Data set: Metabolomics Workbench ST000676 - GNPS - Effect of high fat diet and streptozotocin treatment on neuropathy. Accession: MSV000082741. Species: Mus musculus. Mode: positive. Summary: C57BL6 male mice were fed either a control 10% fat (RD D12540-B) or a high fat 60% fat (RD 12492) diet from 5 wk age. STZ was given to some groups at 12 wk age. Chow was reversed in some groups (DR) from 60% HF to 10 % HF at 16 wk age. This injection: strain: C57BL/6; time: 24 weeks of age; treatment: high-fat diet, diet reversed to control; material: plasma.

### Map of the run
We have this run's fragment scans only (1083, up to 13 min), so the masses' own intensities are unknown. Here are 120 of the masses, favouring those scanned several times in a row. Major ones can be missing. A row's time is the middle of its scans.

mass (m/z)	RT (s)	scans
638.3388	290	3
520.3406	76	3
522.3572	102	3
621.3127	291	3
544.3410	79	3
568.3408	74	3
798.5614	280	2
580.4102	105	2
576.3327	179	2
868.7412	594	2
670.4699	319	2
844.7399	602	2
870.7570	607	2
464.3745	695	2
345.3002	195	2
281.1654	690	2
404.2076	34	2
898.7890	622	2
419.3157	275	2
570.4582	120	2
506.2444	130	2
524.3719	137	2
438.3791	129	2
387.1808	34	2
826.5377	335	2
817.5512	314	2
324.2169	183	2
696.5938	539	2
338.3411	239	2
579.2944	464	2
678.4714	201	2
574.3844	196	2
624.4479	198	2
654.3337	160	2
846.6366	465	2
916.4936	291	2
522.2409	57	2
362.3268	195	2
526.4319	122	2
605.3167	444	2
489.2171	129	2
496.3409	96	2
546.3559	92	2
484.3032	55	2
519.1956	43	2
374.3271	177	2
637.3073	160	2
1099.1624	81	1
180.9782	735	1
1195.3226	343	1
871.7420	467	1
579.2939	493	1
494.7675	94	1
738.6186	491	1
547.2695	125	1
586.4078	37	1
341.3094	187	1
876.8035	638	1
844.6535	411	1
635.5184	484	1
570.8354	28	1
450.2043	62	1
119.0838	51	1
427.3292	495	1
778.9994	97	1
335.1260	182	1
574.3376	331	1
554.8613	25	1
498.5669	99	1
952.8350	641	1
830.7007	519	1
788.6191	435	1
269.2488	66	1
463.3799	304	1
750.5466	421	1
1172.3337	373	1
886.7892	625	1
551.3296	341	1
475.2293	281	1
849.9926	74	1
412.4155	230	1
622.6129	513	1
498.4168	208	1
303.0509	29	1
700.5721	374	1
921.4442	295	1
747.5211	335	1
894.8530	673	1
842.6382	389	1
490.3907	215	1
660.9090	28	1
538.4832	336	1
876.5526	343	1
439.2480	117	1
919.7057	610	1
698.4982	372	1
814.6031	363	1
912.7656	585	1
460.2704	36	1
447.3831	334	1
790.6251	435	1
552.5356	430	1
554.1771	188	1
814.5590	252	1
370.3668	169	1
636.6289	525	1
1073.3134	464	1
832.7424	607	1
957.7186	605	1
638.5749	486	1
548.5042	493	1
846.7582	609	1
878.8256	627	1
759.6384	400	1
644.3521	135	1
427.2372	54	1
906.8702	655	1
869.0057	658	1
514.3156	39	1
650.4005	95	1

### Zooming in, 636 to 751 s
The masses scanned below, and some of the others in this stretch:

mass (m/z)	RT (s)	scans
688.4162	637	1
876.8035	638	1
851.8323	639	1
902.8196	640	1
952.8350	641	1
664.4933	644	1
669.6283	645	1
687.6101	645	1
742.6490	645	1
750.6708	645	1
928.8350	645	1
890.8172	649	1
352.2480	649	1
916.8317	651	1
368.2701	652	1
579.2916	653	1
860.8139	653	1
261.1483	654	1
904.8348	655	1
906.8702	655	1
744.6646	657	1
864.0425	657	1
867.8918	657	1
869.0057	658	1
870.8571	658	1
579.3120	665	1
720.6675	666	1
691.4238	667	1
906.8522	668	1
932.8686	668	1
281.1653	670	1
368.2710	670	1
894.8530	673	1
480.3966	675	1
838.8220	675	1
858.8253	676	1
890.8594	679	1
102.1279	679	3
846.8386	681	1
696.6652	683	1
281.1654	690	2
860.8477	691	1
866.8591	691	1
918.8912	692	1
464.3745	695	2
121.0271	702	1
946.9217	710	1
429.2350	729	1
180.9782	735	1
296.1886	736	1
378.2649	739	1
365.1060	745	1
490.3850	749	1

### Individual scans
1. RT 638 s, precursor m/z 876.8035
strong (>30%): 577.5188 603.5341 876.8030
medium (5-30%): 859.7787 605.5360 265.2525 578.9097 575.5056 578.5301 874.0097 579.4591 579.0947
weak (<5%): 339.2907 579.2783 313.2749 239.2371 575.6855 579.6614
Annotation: [M+NH4]+ of TG 52:2, C55H102O6 (rule-based lipid annotation).
Peaks:
265.2525 = C18H33O+
339.2907 = C21H39O3+
575.5056 = C37H67O4+
577.5188 = C37H69O4+
579.4591 = C35H63O6+
603.5341 = C39H71O4+
605.5360 = C38H71NO4+•
859.7787 = C55H103O6+ (loss of NH3)
876.8030 = C55H106NO6+ (precursor)

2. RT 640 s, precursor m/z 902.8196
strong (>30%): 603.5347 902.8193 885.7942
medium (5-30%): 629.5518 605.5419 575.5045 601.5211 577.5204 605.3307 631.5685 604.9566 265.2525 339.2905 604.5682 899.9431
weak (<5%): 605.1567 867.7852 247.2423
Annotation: Ion formula C57H108NO6+; adduct and structure open. (p = 1.00). Class: Glycerolipids.
Peaks:
265.2525 = C18H33O+
339.2905 = C21H39O3+
575.5045 = C37H67O4+
577.5204 = C37H69O4+
601.5211 = C39H69O4+
603.5347 = C39H71O4+
604.5682 = C39H74NO3+
605.5419 = C38H71NO4+•
629.5518 = C41H73O4+
631.5685 = C41H75O4+
885.7942 = C57H105O6+ (loss of NH3)
902.8193 = C57H108NO6+ (precursor)

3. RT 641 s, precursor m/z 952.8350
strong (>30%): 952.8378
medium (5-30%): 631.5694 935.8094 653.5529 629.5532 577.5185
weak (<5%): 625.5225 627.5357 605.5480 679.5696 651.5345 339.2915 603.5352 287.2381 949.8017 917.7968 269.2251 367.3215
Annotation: Ion formula C61H110NO6+; adduct and structure open. (p = 1.00). Class: Glycerolipids.
Peaks:
269.2251 = C20H29+
287.2381 = C20H31O+
367.3215 = C23H43O3+
577.5185 = C37H69O4+
603.5352 = C39H71O4+
605.5480 = C39H73O4+
625.5225 = C41H69O4+
627.5357 = C41H71O4+
629.5532 = C41H73O4+
651.5345 = C43H71O4+
653.5529 = C43H73O4+
679.5696 = C45H75O4+
917.7968 = C61H105O5+ (loss of H2O + NH3)
935.8094 = C61H107O6+ (loss of NH3)
952.8378 = C61H110NO6+ (precursor)

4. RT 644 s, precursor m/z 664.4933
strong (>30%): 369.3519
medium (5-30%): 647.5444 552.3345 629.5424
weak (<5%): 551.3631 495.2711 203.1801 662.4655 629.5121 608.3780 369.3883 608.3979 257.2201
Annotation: Best ion formula, uncertain: C39H70NO5S+. A better scan would help confirm this. (p = 0.55).
Peaks:
369.3519 = C27H45+

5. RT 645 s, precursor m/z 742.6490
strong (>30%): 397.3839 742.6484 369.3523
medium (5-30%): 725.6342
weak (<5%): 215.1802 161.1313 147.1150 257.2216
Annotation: Likely SE 29:1/22:6, CCC=CCC=CCC=CCC=CCC=CCC=CCCC(=O)OC1CCC2(C)C(=CCC3C2CCC2(C)C(C(C)CCC(CC)C(C)C)CCC32)C1 or a close isomer (C51H80O2, [M+NH4]+). (p = 0.71). Class: Steroids and steroid derivatives.
Peaks:
369.3523 = C27H45+
397.3839 = C29H49+
742.6484 = C51H84NO2+ (precursor)

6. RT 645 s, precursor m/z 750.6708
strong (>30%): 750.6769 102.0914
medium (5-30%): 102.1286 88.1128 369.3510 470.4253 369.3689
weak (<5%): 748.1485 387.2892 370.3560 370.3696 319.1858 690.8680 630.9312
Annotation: Fragments with one fitting formula: 102.1286 C6H16N+, 88.1128 C5H14N+. Formula: undetermined. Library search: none.

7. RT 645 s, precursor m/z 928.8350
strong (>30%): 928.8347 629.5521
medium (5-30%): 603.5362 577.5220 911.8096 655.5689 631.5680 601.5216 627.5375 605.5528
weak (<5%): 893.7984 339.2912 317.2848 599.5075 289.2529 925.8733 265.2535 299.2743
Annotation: triacylglycerol; TG 56:4; C59H106O6; [M+NH4]+. Sum composition; the individual chains are not resolved.
Peaks:
289.2529 = C20H33O+
317.2848 = C22H37O+
339.2912 = C21H39O3+
577.5220 = C37H69O4+
599.5075 = C39H67O4+
601.5216 = C39H69O4+
603.5362 = C39H71O4+
605.5528 = C39H73O4+
627.5375 = C41H71O4+
629.5521 = C41H73O4+
631.5680 = C41H75O4+
655.5689 = C43H75O4+
893.7984 = C59H105O5+ (loss of H2O + NH3)
911.8096 = C59H107O6+ (loss of NH3)
928.8347 = C59H110NO6+ (precursor)

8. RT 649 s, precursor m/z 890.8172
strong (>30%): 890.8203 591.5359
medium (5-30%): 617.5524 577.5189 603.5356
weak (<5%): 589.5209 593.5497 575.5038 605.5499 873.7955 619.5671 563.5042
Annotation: [M+NH4]+ of TG 53:2, C56H104O6 (rule-based lipid annotation). Sum composition; the individual chains are not resolved.
Peaks:
575.5038 = C37H67O4+
577.5189 = C37H69O4+
589.5209 = C38H69O4+
591.5359 = C38H71O4+
593.5497 = C38H73O4+
603.5356 = C39H71O4+
605.5499 = C39H73O4+
617.5524 = C40H73O4+
873.7955 = C56H105O6+ (loss of NH3)
890.8203 = C56H108NO6+ (precursor)

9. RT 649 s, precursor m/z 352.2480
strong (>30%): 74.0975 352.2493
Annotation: Ion formula C20H34NO4+; adduct and structure open. (p = 0.95).
Peaks:
74.0975 = C4H12N+
352.2493 = C20H34NO4+ (precursor)

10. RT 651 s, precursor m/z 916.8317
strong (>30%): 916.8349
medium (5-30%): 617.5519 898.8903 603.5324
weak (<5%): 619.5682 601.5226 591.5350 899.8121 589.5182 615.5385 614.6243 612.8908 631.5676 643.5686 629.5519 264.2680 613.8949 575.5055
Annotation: [M+NH4]+ of TG 55:3, C58H106O6 (rule-based lipid annotation).
Peaks:
264.2680 = C18H34N+
575.5055 = C37H67O4+
589.5182 = C38H69O4+
591.5350 = C38H71O4+
601.5226 = C39H69O4+
603.5324 = C39H71O4+
614.6243 = C42H80NO+
615.5385 = C40H71O4+
617.5519 = C40H73O4+
619.5682 = C40H75O4+
629.5519 = C41H73O4+
631.5676 = C41H75O4+
643.5686 = C42H75O4+
899.8121 = C58H107O6+ (loss of NH3)
916.8349 = C58H110NO6+ (precursor)

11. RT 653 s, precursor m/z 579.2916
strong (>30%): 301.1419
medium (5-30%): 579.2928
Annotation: Best ion formula, uncertain: C32H44NaO8+. A better scan would help confirm this. (p = 0.85)

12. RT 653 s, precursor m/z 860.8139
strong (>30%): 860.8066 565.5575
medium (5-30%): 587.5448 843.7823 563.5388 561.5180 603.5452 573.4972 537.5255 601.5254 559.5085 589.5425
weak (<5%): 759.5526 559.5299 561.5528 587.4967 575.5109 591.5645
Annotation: Best ion formula, uncertain: C55H106NO5+. A better scan would help confirm this. (p = 0.72).
Peaks:
537.5255 = C35H69O3+
559.5085 = C37H67O3+
559.5299 = C34H71O5+
563.5388 = C37H71O3+
565.5575 = C37H73O3+
589.5425 = C38H71NO3+•
843.7823 = C55H103O5+ (loss of NH3)
860.8066 = C55H106NO5+ (precursor)

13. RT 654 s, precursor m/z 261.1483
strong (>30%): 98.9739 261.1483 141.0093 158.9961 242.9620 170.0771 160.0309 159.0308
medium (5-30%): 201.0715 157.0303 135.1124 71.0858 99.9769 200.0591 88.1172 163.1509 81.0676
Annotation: Fragments with one fitting formula: 71.0858 C5H11+. Formula: undetermined. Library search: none.

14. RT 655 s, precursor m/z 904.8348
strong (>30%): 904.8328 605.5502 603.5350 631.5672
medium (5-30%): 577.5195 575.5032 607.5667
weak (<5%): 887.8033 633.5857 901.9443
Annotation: [M+NH4]+ of TG 54:2, C57H106O6 (rule-based lipid annotation).
Peaks:
575.5032 = C37H67O4+
577.5195 = C37H69O4+
603.5350 = C39H71O4+
605.5502 = C39H73O4+
607.5667 = C39H75O4+
631.5672 = C41H75O4+
633.5857 = C41H77O4+
887.8033 = C57H107O6+ (loss of NH3)
904.8328 = C57H110NO6+ (precursor)

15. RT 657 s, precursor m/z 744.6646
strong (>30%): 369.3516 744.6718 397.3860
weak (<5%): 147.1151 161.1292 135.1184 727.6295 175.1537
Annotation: [M+NH4]+ of CE 24:5, C51H82O2 (rule-based lipid annotation). The chain is known only by its carbons and double bonds.
Peaks:
369.3516 = C27H45+
744.6718 = C51H86NO2+ (precursor)

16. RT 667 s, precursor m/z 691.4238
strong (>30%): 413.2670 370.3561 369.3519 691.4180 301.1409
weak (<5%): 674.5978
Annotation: Best ion formula, uncertain: C40H60NaO8+. (p = 0.65).
Peaks:
301.1409 = C16H22NaO4+
691.4180 = C40H60NaO8+ (precursor)
Candidates for C40H60O8 [M+Na]+, with the chance of each:
CCC(C)C(=O)c1c(O)c(CC=C(C)C)c(O)c(C(CCCCC(C)C)c2c(O)c(CC=C(C)C)c(O)c(C(O)C(C)CC)c2O)c1O (in silico) (0.19)
something else (0.81)

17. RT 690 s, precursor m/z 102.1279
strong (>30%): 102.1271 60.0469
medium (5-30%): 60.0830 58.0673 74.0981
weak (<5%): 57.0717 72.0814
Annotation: Best ion formula, uncertain: C6H16N+. Much of the strong signal is not assigned to this ion.

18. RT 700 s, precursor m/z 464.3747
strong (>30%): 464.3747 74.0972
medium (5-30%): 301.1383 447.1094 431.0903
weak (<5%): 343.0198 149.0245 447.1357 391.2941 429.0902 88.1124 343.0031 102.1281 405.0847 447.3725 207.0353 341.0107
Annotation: Best ion formula, uncertain: C28H50NO4+. A better scan would help confirm this. (p = 0.73).
Peaks:
74.0972 = C4H12N+
149.0245 = C8H5O3+
464.3747 = C28H50NO4+ (precursor)

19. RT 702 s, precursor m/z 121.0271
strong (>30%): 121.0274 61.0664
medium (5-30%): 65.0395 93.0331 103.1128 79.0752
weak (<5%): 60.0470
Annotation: Neutral losses: CO to 93.0331. Fragments with one fitting formula: 65.0395 C5H5+. Formula: undetermined. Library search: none.

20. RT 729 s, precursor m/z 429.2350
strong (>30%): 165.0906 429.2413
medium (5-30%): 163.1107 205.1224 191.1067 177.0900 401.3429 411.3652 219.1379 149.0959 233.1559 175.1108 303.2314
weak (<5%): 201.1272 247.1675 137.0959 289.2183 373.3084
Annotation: Best ion formula, uncertain: C19H33N4O7+. This spectrum alone may not be enough to confirm it. (p = 0.61).
Peaks:
137.0959 = C9H13O+
149.0959 = C10H13O+
165.0906 = C10H13O2+
175.1108 = C12H15O+
191.1067 = C12H15O2+
201.1272 = C14H17O+
205.1224 = C13H17O2+
219.1379 = C14H19O2+

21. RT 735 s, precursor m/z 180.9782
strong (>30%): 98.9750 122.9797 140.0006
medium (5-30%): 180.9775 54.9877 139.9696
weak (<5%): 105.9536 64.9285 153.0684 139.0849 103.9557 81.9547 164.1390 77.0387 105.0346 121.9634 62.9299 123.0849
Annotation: Likely inorganic or metal-containing ion. (p = 0.80)

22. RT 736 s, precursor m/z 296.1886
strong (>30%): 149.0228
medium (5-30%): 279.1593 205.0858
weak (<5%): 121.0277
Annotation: [M+NH4]+ of C16H22O4; a weak lead is Dibutyl phthalate, CCCCOC(=O)c1ccccc1C(=O)OCCCC or something close to it. A better scan would help confirm this. (p = 0.57).
Peaks:
149.0228 = C8H5O3+
279.1593 = C16H23O4+ (loss of NH3)

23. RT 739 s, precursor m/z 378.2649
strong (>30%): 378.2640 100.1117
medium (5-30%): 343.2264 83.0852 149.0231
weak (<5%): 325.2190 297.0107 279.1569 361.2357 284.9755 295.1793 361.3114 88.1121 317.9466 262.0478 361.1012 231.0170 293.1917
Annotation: C22H36NO4+; most likely C22H35NO4 as [M+H]+. No structure assigned. (p = 0.82). Class: Benzene and substituted derivatives.
Peaks:
83.0852 = C6H11+
100.1117 = C6H14N+
149.0231 = C8H5O3+
343.2264 = C22H31O3+ (loss of H2O + NH3)
378.2640 = C22H36NO4+ (precursor)

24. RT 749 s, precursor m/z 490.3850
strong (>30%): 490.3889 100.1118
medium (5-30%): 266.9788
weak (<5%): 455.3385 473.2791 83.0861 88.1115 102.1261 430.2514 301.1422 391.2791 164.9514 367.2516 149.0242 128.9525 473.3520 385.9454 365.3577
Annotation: Fragments with one fitting formula: 100.1118 C6H14N+, 88.1115 C5H14N+, 83.0861 C6H11+. Formula: undetermined. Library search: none.

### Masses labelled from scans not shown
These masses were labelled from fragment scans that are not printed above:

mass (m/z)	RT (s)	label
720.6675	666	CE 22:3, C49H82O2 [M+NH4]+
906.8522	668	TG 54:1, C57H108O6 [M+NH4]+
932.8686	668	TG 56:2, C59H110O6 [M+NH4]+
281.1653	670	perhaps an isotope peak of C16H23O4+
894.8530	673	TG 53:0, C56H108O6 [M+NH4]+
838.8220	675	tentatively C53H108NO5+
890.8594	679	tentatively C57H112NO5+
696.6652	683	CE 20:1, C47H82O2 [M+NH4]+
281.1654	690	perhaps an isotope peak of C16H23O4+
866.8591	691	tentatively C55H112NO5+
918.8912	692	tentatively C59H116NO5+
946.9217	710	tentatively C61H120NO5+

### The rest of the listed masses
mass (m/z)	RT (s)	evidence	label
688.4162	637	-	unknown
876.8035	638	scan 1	TG 52:2, C55H102O6 [M+NH4]+
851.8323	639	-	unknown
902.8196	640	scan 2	C57H108NO6+
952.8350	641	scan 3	C61H110NO6+
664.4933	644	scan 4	tentatively C39H70NO5S+
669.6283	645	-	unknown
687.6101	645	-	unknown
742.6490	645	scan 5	likely SE 29:1/22:6 or an isomer, C51H80O2 [M+NH4]+
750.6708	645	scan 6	unknown
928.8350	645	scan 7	TG 56:4, C59H106O6 [M+NH4]+
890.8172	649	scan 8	TG 53:2, C56H104O6 [M+NH4]+
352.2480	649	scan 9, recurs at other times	C20H34NO4+ (perhaps background, or a peak's tail)
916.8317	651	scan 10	TG 55:3, C58H106O6 [M+NH4]+
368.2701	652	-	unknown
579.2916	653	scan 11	tentatively C32H44NaO8+
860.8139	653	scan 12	tentatively C55H106NO5+
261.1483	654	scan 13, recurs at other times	unknown (perhaps background, or a peak's tail)
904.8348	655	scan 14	TG 54:2, C57H106O6 [M+NH4]+
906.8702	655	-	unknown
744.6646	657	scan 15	CE 24:5, C51H82O2 [M+NH4]+
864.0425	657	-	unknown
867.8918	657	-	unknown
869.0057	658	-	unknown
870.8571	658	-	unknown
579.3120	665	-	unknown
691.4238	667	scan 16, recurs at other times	tentatively C40H60NaO8+ (perhaps background, or a peak's tail)
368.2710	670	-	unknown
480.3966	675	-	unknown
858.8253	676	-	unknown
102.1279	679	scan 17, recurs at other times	tentatively C6H16N+ (the spectrum may be mixed) (perhaps background, or a peak's tail)
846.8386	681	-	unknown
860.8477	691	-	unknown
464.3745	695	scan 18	tentatively C28H50NO4+
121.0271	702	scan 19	unknown
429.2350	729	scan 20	tentatively C19H33N4O7+
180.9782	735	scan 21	probably an inorganic or metal-containing ion
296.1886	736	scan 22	tentatively Dibutyl phthalate or an isomer, C16H22O4 [M+NH4]+, usually a lab contaminant
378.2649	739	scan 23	probably C22H35NO4 [M+H]+
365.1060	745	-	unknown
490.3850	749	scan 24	unknown